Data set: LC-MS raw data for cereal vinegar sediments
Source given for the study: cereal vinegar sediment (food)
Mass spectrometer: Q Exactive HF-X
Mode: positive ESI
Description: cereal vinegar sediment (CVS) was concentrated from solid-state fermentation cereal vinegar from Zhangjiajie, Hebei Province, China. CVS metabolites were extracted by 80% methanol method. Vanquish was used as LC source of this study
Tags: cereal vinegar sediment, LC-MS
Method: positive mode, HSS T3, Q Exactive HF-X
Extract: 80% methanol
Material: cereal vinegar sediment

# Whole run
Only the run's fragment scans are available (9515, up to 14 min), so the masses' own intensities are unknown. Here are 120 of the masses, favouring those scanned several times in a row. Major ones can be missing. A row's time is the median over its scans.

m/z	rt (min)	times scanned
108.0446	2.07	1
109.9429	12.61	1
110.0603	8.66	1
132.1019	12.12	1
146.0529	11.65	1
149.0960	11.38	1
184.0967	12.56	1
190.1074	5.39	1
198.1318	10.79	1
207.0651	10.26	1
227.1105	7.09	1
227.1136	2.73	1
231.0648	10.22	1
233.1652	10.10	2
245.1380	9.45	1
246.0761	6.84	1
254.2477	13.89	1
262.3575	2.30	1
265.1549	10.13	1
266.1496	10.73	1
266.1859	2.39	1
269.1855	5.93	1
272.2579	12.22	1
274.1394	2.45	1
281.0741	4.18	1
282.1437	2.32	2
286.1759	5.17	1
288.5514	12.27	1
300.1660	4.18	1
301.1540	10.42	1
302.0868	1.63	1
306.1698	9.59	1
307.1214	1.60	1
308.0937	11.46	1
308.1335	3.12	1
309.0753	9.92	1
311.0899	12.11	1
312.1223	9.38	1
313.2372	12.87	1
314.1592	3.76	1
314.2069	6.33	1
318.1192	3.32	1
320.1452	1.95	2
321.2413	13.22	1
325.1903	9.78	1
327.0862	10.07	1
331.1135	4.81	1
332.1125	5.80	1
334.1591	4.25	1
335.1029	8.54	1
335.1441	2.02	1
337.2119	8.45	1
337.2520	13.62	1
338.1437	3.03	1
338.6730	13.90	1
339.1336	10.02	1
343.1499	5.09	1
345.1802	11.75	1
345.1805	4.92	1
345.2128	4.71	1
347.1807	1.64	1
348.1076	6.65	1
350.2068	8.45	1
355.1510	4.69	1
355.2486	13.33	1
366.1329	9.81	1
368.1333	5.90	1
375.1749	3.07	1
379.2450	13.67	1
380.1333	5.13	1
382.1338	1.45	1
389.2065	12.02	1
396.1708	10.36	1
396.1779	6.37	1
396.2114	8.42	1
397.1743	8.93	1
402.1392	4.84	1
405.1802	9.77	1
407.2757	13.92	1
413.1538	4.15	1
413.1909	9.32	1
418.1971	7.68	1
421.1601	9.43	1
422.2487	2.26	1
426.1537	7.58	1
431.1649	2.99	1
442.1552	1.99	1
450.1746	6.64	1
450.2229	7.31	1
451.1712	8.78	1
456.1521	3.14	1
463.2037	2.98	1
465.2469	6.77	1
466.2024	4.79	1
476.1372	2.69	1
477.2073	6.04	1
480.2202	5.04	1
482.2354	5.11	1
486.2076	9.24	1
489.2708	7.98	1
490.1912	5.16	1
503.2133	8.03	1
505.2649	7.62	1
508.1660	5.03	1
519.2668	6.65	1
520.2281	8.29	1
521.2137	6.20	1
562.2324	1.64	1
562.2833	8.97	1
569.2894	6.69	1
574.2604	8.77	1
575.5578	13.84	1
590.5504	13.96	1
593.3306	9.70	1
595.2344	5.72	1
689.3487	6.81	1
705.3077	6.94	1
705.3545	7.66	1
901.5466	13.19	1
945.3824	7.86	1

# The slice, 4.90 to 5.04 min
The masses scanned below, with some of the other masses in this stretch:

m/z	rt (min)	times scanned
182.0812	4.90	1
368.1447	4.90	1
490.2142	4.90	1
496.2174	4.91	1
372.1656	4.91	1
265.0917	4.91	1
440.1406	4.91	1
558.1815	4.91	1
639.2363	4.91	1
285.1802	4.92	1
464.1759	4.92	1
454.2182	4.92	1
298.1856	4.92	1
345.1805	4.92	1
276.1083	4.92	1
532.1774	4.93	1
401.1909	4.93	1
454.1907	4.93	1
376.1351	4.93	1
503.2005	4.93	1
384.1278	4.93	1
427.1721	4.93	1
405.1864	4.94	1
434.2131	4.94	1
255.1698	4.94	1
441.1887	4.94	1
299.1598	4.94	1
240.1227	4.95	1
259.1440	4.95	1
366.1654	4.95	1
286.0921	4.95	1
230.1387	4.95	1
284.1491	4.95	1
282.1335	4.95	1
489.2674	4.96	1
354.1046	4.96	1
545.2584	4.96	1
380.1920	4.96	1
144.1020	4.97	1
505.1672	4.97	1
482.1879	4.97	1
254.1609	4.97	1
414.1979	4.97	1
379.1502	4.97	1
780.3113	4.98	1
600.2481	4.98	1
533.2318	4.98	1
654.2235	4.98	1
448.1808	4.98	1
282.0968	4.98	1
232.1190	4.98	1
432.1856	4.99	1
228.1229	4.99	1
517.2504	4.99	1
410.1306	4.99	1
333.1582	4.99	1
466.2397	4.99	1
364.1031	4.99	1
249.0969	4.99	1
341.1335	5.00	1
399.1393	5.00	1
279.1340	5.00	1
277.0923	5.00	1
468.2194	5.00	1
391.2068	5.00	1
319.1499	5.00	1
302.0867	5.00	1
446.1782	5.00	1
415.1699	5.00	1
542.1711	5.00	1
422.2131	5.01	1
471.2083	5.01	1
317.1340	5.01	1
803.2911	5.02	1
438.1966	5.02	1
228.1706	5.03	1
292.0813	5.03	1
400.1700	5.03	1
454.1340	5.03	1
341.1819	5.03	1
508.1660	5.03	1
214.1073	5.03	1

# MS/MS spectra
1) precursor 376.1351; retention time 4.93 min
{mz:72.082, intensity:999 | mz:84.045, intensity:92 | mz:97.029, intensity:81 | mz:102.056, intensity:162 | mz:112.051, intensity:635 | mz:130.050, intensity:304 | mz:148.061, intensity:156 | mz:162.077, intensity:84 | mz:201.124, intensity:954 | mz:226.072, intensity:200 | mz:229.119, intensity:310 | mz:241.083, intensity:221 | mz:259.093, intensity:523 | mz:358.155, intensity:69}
Candidate ion formulas, none certain: C14H22N3O9+ 0.69. The first would be C14H21N3O9 as [M+H]+. Under C14H22N3O9+: assigned product ions: 259.093 C10H15N2O6+, 241.083 C10H13N2O5+, 229.119 C10H17N2O4+, 226.072 C10H12NO5+, 201.124 C9H17N2O3+, 162.077 C6H12NO4+, 148.061 C5H10NO4+, 130.050 C5H8NO3+, 112.051 C4H6N3O+, 102.056 C4H8NO2+, 97.029 C5H5O2+, 84.045 C4H6NO+, 72.082 C4H10N+. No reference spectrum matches.

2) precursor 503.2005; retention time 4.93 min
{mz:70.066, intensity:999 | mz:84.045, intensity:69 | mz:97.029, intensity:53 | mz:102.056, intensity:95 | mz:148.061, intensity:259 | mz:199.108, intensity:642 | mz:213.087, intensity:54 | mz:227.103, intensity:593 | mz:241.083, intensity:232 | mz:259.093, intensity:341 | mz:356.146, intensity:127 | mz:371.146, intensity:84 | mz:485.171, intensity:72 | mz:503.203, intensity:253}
C20H31N4O11+; most likely C20H30N4O11 as [M+H]+. No structure assigned. Confidence 0.97.
Assigned peaks: m/z 503.203 precursor; m/z 371.146 C16H23N2O8+; m/z 356.146 C15H22N3O7+; m/z 241.083 C10H13N2O5+; m/z 227.103 C10H15N2O4+; m/z 199.108 C9H15N2O3+; m/z 148.061 C5H10NO4+; m/z 102.056 C4H8NO2+; m/z 97.029 C5H5O2+; m/z 84.045 C4H6NO+; m/z 70.066 C4H8N+

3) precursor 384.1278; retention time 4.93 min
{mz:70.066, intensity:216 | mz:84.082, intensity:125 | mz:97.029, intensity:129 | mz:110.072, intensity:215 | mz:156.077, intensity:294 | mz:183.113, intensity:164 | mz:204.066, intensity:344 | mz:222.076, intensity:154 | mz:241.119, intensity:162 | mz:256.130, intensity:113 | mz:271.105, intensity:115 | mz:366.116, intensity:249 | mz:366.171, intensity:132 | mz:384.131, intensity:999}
Losses from the precursor: C6H10O5 to 222.076, C6H12O6 to 204.066. Fragments with one fitting formula: 156.077 C6H10N3O2+, 110.072 C5H8N3+, 97.029 C5H5O2+, 84.082 C5H10N+, 70.066 C4H8N+. No confident formula. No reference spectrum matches.

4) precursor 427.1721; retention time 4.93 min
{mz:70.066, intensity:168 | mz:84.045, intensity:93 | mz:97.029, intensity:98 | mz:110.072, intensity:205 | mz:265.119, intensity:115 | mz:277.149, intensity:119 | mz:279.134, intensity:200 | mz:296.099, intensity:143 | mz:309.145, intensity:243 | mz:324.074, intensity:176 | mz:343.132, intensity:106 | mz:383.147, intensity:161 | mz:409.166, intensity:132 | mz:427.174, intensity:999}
Fragments with one fitting formula: 110.072 C5H8N3+, 97.029 C5H5O2+, 84.045 C4H6NO+, 70.066 C4H8N+. No confident formula. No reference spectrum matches.

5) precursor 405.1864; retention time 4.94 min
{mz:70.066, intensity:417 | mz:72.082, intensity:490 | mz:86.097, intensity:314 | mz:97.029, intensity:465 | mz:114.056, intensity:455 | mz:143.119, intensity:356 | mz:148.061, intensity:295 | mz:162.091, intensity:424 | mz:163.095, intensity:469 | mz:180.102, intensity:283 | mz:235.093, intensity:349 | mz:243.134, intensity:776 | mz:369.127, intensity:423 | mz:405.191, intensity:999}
Losses from the precursor: C6H10O5 to 243.134. Fragments with one fitting formula: 148.061 C5H10NO4+, 143.119 C7H15N2O+, 114.056 C5H8NO2+, 97.029 C5H5O2+, 86.097 C5H12N+, 72.082 C4H10N+, 70.066 C4H8N+. No confident formula. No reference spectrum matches.

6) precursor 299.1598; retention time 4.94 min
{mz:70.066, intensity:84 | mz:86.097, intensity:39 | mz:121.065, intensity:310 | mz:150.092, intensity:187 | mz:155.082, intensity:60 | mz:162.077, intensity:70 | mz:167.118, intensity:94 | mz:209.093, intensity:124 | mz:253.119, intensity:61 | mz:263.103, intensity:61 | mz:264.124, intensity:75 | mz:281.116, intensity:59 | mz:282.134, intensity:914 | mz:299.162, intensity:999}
Composition C14H23N2O5+; not identified further. Confidence 0.99.
Assigned peaks: m/z 299.162 precursor; m/z 282.134 C14H20NO5+ (loss of NH3); m/z 264.124 C14H18NO4+ (loss of H2O + NH3); m/z 253.119 C12H17N2O4+ (loss of C2H6O); m/z 209.093 C10H13N2O3+ (loss of C4H10O2); m/z 167.118 C9H15N2O+; m/z 162.077 C6H12NO4+; m/z 155.082 C7H11N2O2+; m/z 150.092 C9H12NO+; m/z 121.065 C8H9O+; m/z 86.097 C5H12N+; m/z 70.066 C4H8N+

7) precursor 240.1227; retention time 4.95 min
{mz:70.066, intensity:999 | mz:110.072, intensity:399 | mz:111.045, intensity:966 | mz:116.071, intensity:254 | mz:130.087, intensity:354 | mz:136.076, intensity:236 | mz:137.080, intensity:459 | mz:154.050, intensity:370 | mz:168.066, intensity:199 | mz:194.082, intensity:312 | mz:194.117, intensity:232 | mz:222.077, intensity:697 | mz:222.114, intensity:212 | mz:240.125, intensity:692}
C12H18NO4+; most likely C12H17NO4 as [M+H]+. No structure assigned. Confidence 0.97.
Assigned peaks: m/z 240.125 precursor; m/z 222.114 C12H16NO3+ (loss of H2O); m/z 194.082 C10H12NO3+ (loss of C2H6O); m/z 168.066 C8H10NO3+ (loss of C4H8O); m/z 154.050 C7H8NO3+ (loss of C5H10O); m/z 136.076 C8H10NO+; m/z 130.087 C6H12NO2+; m/z 116.071 C5H10NO2+; m/z 111.045 C6H7O2+; m/z 70.066 C4H8N+

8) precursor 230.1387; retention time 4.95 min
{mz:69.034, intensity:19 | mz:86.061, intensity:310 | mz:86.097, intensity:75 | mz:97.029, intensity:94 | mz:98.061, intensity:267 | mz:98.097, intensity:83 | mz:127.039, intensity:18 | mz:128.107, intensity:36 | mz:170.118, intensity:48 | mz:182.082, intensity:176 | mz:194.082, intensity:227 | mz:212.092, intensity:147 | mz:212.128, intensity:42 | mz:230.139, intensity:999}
Composition C11H20NO4+; not identified further. Confidence 0.98.
Assigned peaks: m/z 230.139 precursor; m/z 182.082 C9H12NO3+; m/z 170.118 C9H16NO2+ (loss of C2H4O2); m/z 128.107 C7H14NO+; m/z 127.039 C6H7O3+; m/z 98.097 C6H12N+; m/z 98.061 C5H8NO+; m/z 97.029 C5H5O2+; m/z 86.097 C5H12N+; m/z 86.061 C4H8NO+; m/z 69.034 C4H5O+

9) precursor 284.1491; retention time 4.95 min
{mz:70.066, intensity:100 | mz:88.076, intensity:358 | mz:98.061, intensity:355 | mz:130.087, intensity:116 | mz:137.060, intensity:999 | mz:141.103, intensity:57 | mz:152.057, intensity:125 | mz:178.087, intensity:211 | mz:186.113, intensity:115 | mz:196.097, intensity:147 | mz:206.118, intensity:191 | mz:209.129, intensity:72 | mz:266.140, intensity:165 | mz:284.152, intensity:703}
Composition C14H22NO5+; not identified further. Confidence 0.97.
Assigned peaks: m/z 284.152 precursor; m/z 266.140 C14H20NO4+ (loss of H2O); m/z 206.118 C12H16NO2+ (loss of C2H6O3); m/z 196.097 C10H14NO3+ (loss of C4H8O2); m/z 186.113 C9H16NO3+ (loss of C5H6O2); m/z 178.087 C10H12NO2+; m/z 137.060 C8H9O2+; m/z 130.087 C6H12NO2+; m/z 98.061 C5H8NO+; m/z 88.076 C4H10NO+; m/z 70.066 C4H8N+

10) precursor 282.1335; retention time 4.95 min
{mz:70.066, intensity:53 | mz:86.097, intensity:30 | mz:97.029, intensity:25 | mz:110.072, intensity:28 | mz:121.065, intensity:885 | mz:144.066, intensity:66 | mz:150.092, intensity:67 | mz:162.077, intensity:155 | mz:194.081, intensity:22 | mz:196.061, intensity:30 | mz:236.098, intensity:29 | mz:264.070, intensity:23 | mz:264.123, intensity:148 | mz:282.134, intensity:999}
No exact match. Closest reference: a known compound, O=C(O)C(O)C(O)C(O)C(O)CNCCc1ccc(O)cc1 ([M+H]+ 316.1391), shifted by -34.0055 (-H2O2). 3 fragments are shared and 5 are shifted. Formula C14H19NO5, [M+H]+. The link is tentative.
Assigned peaks: m/z 282.134 precursor; m/z 264.123 C14H18NO4+ (loss of H2O); m/z 162.077 C6H12NO4+; m/z 150.092 C9H12NO+; m/z 144.066 C6H10NO3+; m/z 121.065 C8H9O+

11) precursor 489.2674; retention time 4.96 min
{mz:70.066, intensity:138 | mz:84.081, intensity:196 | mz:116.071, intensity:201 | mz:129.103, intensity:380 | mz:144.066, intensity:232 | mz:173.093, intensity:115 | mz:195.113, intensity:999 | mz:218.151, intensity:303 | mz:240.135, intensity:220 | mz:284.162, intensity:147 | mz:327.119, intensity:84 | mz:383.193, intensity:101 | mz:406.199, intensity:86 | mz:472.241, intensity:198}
C20H37N6O8+; most likely C20H36N6O8 as [M+H]+. No structure assigned. Confidence 0.96. Class: Carboxylic acids and derivatives.
Assigned peaks: m/z 472.241 C20H34N5O8+ (loss of NH3); m/z 383.193 C17H27N4O6+; m/z 327.119 C14H19N2O7+; m/z 284.162 C13H22N3O4+; m/z 240.135 C11H18N3O3+; m/z 218.151 C9H20N3O3+; m/z 195.113 C10H15N2O2+; m/z 173.093 C7H13N2O3+; m/z 144.066 C6H10NO3+; m/z 129.103 C6H13N2O+; m/z 116.071 C5H10NO2+; m/z 84.081 C5H10N+; m/z 70.066 C4H8N+

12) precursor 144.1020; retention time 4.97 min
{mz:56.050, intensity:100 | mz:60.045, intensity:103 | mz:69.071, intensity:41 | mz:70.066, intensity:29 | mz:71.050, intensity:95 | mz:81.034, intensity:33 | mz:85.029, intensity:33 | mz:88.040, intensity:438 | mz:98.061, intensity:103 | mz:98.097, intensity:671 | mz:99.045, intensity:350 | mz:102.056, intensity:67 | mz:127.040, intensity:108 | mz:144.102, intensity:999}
Composition C7H14NO2+; not identified further. Confidence 1.00. Class: Carboxylic acids and derivatives.
Assigned peaks: m/z 144.102 precursor; m/z 102.056 C4H8NO2+ (loss of C3H6); m/z 99.045 C5H7O2+ (loss of C2H7N); m/z 98.097 C6H12N+ (loss of CH2O2); m/z 98.061 C5H8NO+ (loss of C2H6O); m/z 88.040 C3H6NO2+ (loss of C4H8); m/z 85.029 C4H5O2+ (loss of C3H9N); m/z 81.034 C5H5O+; m/z 71.050 C4H7O+ (loss of C3H7NO); m/z 70.066 C4H8N+ (loss of C3H6O2); m/z 69.071 C5H9+ (loss of C2H5NO2); m/z 60.045 C2H6NO+ (loss of C5H8O); m/z 56.050 C3H6N+ (loss of C4H8O2)

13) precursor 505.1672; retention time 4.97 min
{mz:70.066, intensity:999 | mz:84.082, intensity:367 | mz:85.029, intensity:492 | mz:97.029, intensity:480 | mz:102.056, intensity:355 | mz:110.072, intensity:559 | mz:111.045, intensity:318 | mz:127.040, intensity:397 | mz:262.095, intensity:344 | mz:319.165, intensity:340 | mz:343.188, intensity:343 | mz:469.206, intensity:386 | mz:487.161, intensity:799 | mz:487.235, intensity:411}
Fragments with one fitting formula: 127.040 C6H7O3+, 111.045 C6H7O2+, 110.072 C5H8N3+, 102.056 C4H8NO2+, 97.029 C5H5O2+, 85.029 C4H5O2+, 84.082 C5H10N+, 70.066 C4H8N+. No confident formula. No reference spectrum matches.

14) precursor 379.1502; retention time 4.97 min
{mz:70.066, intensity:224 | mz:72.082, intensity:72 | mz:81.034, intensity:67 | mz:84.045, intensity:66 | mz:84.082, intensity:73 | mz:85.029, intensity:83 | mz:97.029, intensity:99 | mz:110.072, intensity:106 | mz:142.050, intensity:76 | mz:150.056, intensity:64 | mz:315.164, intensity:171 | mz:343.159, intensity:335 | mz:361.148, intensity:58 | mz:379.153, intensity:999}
Fragments with one fitting formula: 142.050 C6H8NO3+, 110.072 C5H8N3+, 97.029 C5H5O2+, 85.029 C4H5O2+, 84.082 C5H10N+, 81.034 C5H5O+, 72.082 C4H10N+, 70.066 C4H8N+. No confident formula. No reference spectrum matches.

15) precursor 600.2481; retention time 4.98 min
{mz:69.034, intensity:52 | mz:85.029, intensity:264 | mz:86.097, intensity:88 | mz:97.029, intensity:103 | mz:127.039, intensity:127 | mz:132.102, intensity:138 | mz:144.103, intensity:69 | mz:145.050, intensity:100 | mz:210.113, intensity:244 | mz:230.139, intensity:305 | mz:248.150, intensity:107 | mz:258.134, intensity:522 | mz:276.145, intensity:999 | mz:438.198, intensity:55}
Composition C24H42NO16+; not identified further. Confidence 0.99.
Assigned peaks: m/z 438.198 C18H32NO11+; m/z 276.145 C12H22NO6+; m/z 258.134 C12H20NO5+; m/z 248.150 C11H22NO5+; m/z 230.139 C11H20NO4+; m/z 210.113 C11H16NO3+; m/z 145.050 C6H9O4+; m/z 144.103 C7H14NO2+; m/z 132.102 C6H14NO2+; m/z 127.039 C6H7O3+; m/z 97.029 C5H5O2+; m/z 86.097 C5H12N+; m/z 85.029 C4H5O2+; m/z 69.034 C4H5O+

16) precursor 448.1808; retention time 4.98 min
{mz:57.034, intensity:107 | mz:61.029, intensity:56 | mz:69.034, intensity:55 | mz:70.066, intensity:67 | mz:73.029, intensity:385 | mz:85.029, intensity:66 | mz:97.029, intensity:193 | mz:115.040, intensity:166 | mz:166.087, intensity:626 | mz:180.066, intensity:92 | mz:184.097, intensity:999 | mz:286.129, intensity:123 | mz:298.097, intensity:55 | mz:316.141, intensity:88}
Ion formula probably C19H30NO11+. Confidence 0.84.
Assigned peaks: m/z 316.141 C14H22NO7+; m/z 286.129 C13H20NO6+; m/z 184.097 C9H14NO3+; m/z 180.066 C9H10NO3+; m/z 166.087 C9H12NO2+; m/z 115.040 C5H7O3+; m/z 97.029 C5H5O2+; m/z 85.029 C4H5O2+; m/z 73.029 C3H5O2+; m/z 70.066 C4H8N+; m/z 69.034 C4H5O+; m/z 61.029 C2H5O2+; m/z 57.034 C3H5O+

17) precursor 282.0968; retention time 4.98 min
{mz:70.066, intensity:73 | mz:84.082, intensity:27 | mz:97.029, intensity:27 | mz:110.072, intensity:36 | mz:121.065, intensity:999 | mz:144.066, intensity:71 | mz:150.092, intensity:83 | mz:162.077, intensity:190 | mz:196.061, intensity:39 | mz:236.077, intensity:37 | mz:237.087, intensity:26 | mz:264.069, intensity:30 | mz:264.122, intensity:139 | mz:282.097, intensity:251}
Composition C13H16NO6+; not identified further. Confidence 0.98.
Assigned peaks: m/z 282.097 precursor; m/z 162.077 C6H12NO4+; m/z 150.092 C9H12NO+; m/z 144.066 C6H10NO3+; m/z 121.065 C8H9O+; m/z 70.066 C4H8N+

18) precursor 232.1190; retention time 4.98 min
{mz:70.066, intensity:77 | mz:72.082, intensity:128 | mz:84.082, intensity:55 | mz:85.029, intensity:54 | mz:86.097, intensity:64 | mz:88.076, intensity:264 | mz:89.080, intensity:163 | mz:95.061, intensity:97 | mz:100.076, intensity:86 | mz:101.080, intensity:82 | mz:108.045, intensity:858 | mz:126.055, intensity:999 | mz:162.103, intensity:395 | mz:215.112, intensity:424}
Fragments with one fitting formula: 162.103 C9H12N3+, 126.055 C6H8NO2+, 100.076 C5H10NO+, 95.061 C5H7N2+, 88.076 C4H10NO+, 86.097 C5H12N+, 85.029 C4H5O2+, 84.082 C5H10N+, 72.082 C4H10N+, 70.066 C4H8N+. No confident formula. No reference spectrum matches.

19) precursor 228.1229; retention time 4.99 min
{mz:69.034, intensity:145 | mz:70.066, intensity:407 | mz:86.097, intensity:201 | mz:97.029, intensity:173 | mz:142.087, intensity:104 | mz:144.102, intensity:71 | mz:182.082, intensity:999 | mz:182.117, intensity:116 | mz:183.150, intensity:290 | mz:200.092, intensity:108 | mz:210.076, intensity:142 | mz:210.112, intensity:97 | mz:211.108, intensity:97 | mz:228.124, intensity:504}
Composition C11H18NO4+; not identified further. Confidence 0.98.
Assigned peaks: m/z 228.124 precursor; m/z 200.092 C9H14NO4+ (loss of C2H4); m/z 182.082 C9H12NO3+ (loss of C2H6O); m/z 144.102 C7H14NO2+ (loss of C4H4O2); m/z 142.087 C7H12NO2+ (loss of C4H6O2); m/z 97.029 C5H5O2+; m/z 86.097 C5H12N+; m/z 70.066 C4H8N+; m/z 69.034 C4H5O+

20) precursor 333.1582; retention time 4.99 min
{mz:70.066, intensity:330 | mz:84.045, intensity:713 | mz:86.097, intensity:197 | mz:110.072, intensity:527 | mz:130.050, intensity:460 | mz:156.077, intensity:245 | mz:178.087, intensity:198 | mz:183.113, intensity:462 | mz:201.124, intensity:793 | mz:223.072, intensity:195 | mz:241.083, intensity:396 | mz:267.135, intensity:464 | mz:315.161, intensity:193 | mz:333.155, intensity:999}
Fragments with one fitting formula: 156.077 C6H10N3O2+, 130.050 C5H8NO3+, 110.072 C5H8N3+, 86.097 C5H12N+, 84.045 C4H6NO+, 70.066 C4H8N+. Candidate ion formulas, none certain: C13H25N4O4S+ 0.09. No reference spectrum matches.

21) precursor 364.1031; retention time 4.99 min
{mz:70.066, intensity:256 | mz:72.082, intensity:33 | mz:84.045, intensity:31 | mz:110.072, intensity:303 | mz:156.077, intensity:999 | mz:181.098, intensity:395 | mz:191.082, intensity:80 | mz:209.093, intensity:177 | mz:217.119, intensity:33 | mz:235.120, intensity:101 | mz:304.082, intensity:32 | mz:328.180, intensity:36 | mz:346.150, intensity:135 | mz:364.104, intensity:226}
Fragments with one fitting formula: 156.077 C6H10N3O2+, 110.072 C5H8N3+, 70.066 C4H8N+. No confident formula. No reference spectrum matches.

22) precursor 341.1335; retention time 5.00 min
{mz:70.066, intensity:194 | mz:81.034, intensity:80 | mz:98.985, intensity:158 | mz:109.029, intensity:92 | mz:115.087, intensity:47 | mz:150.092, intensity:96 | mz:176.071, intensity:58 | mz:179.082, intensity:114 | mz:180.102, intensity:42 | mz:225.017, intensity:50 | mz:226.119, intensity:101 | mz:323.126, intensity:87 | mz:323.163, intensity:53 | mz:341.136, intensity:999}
Losses from the precursor: H2O to 323.126, C6H10O5 to 179.082. Fragments with one fitting formula: 150.092 C9H12NO+, 115.087 C5H11N2O+, 109.029 C6H5O2+, 81.034 C5H5O+, 70.066 C4H8N+. No confident formula. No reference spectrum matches.

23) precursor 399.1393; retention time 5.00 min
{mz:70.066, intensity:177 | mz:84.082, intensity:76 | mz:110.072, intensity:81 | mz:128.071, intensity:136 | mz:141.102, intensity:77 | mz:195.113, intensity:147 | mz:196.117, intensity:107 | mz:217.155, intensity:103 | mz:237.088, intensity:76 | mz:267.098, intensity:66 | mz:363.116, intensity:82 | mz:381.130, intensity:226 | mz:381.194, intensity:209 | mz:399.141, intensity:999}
Losses from the precursor: H2O to 381.130, C5H8O4 to 267.098, C6H10O5 to 237.088. Fragments with one fitting formula: 128.071 C6H10NO2+, 110.072 C5H8N3+, 84.082 C5H10N+, 70.066 C4H8N+. No confident formula. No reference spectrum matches.

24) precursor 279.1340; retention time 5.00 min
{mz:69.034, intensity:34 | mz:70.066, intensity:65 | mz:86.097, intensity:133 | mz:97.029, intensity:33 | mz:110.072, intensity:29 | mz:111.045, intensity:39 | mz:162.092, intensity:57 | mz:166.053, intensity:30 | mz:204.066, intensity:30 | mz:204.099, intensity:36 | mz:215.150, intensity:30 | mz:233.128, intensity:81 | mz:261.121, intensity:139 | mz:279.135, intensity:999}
C14H19N2O4+; most likely C14H18N2O4 as [M+H]+. No structure assigned. A better scan would help confirm this. Confidence 0.70.
Assigned peaks: m/z 279.135 precursor; m/z 204.066 C11H10NO3+ (loss of C3H9NO); m/z 166.053 C11H6N2+•; m/z 162.092 C10H12NO+; m/z 111.045 C6H7O2+; m/z 97.029 C5H5O2+; m/z 86.097 C5H12N+; m/z 70.066 C4H8N+; m/z 69.034 C4H5O+

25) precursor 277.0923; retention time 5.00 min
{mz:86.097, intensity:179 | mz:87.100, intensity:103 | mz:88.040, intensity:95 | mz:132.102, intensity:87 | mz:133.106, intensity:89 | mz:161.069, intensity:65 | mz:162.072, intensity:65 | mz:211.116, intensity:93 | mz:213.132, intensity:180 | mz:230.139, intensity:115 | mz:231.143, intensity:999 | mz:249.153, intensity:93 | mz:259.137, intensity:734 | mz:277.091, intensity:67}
Fragments with one fitting formula: 88.040 C3H6NO2+, 86.097 C5H12N+. No confident formula. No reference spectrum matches.

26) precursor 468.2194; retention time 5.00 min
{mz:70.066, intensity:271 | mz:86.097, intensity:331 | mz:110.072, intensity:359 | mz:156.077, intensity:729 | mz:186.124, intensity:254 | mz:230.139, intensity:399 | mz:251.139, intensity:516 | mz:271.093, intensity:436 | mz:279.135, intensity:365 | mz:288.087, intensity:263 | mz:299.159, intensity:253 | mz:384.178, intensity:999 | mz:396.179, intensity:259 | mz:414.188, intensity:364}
Fragments with one fitting formula: 156.077 C6H10N3O2+, 110.072 C5H8N3+, 86.097 C5H12N+, 70.066 C4H8N+. No confident formula. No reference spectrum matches.

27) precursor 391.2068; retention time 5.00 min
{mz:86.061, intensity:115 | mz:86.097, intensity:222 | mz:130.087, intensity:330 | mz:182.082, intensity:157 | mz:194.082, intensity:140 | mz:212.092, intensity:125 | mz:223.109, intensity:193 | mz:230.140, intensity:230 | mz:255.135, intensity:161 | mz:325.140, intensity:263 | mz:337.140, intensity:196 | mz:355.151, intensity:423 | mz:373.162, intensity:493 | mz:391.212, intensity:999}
Fragments with one fitting formula: 130.087 C6H12NO2+, 86.097 C5H12N+, 86.061 C4H8NO+. No confident formula. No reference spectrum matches.

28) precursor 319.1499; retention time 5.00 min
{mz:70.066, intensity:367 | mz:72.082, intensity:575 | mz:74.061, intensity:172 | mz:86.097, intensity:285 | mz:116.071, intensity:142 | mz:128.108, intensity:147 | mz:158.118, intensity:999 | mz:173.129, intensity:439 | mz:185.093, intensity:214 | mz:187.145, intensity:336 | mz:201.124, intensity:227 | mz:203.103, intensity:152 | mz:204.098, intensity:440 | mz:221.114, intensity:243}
Ion formula probably C13H23N2O7+. Confidence 0.52.
Assigned peaks: m/z 221.114 C8H17N2O5+ (loss of C5H6O2); m/z 203.103 C8H15N2O4+; m/z 201.124 C9H17N2O3+; m/z 187.145 C9H19N2O2+; m/z 185.093 C8H13N2O3+; m/z 173.129 C8H17N2O2+; m/z 158.118 C8H16NO2+; m/z 128.108 C7H14NO+; m/z 116.071 C5H10NO2+; m/z 86.097 C5H12N+; m/z 74.061 C3H8NO+; m/z 72.082 C4H10N+; m/z 70.066 C4H8N+

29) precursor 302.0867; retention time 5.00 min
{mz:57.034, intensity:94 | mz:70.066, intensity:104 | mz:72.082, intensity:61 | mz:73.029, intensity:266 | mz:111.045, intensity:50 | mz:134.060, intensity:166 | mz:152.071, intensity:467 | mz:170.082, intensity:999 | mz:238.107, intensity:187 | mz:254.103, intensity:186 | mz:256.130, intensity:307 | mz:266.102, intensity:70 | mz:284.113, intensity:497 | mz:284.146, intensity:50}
Fragments with one fitting formula: 170.082 C8H12NO3+, 152.071 C8H10NO2+, 73.029 C3H5O2+, 72.082 C4H10N+, 70.066 C4H8N+, 57.034 C3H5O+. No confident formula. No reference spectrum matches.

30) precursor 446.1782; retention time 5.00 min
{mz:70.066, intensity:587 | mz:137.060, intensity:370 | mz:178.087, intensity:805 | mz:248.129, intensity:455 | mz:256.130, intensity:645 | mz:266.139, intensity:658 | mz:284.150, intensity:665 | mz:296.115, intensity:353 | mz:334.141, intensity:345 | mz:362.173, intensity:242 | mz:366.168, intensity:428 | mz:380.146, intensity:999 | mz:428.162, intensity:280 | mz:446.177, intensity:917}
Fragments with one fitting formula: 70.066 C4H8N+. Candidate ion formulas, none certain: C21H29NNaO8+ 0.11. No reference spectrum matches.

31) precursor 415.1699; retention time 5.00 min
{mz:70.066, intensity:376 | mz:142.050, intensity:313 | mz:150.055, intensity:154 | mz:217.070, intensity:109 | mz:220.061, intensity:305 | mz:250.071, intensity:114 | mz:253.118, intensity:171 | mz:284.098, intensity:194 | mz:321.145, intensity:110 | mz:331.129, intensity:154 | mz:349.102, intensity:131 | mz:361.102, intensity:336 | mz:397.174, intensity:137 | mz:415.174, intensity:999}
Losses from the precursor: C6H10O5 to 253.118. Fragments with one fitting formula: 142.050 C6H8NO3+, 70.066 C4H8N+. No confident formula. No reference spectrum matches.

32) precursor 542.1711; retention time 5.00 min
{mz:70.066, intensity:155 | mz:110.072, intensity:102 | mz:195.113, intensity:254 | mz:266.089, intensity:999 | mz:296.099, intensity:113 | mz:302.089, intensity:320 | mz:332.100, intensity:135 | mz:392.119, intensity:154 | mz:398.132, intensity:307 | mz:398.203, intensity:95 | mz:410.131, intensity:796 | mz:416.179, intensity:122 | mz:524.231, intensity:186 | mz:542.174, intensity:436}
Losses from the precursor: C5H8O4 to 410.131. Fragments with one fitting formula: 110.072 C5H8N3+, 70.066 C4H8N+. No confident formula. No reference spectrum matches.

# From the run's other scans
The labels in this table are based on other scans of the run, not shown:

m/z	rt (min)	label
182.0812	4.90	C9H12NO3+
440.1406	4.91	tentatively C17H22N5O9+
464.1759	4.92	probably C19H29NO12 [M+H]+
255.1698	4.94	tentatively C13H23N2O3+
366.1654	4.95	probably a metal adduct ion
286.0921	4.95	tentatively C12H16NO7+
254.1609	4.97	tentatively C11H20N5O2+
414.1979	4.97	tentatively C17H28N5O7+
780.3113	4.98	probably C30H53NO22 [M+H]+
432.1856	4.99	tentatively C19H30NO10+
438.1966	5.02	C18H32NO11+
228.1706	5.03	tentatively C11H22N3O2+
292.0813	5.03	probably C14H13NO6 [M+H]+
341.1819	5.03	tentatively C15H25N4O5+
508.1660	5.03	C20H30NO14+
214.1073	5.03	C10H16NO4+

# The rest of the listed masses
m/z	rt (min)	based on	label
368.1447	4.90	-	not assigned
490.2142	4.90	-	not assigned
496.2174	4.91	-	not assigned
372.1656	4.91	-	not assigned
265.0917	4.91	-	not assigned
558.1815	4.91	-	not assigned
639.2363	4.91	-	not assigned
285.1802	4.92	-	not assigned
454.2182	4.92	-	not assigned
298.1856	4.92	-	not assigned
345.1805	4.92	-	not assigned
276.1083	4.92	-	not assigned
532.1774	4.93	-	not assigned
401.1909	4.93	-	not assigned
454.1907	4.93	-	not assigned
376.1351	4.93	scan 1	not assigned
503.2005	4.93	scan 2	probably C20H30N4O11 [M+H]+
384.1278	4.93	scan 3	not assigned
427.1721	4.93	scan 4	not assigned
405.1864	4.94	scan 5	not assigned
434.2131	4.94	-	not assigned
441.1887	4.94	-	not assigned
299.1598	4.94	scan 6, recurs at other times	C14H23N2O5+ (perhaps background, or a peak's tail)
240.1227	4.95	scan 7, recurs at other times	probably C12H17NO4 [M+H]+ (perhaps background, or a peak's tail)
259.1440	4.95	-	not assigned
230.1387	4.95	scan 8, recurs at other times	C11H20NO4+ (perhaps background, or a peak's tail)
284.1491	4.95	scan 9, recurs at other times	C14H22NO5+ (perhaps background, or a peak's tail)
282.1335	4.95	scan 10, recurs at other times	probably C14H19NO5 [M+H]+ (perhaps background, or a peak's tail)
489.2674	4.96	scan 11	probably C20H36N6O8 [M+H]+
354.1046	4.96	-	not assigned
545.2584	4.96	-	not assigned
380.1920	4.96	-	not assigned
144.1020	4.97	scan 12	C7H14NO2+
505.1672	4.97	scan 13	not assigned
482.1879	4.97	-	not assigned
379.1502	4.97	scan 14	not assigned
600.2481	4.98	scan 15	C24H42NO16+
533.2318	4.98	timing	probably [M+2Na-H]+ of the molecule that gives 489.2674 (C20H36N6O8)
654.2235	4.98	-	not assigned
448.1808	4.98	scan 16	tentatively C19H30NO11+
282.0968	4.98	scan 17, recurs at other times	C13H16NO6+ (perhaps background, or a peak's tail)
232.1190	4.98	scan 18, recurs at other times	not assigned (perhaps background, or a peak's tail)
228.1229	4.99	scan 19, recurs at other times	C11H18NO4+ (perhaps background, or a peak's tail)
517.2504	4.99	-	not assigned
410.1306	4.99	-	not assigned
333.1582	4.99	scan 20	not assigned
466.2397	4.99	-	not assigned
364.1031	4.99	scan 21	not assigned
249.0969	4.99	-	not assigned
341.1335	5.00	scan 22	not assigned
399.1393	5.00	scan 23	not assigned
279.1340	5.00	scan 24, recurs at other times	probably C14H18N2O4 [M+H]+ (perhaps background, or a peak's tail)
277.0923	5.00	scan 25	not assigned
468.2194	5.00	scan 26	not assigned
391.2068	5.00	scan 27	not assigned
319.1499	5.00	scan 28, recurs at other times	tentatively C13H23N2O7+ (perhaps background, or a peak's tail)
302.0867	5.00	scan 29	not assigned
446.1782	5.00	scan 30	not assigned
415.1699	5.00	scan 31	not assigned
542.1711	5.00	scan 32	not assigned
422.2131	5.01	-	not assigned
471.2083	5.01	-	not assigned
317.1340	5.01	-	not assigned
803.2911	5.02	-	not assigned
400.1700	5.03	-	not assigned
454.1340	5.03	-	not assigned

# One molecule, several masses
- At 4.96 min, 2 masses probably come from one molecule, C20H36N6O8: 489.2674 [M+H]+ and 533.2318 [M+2Na-H]+.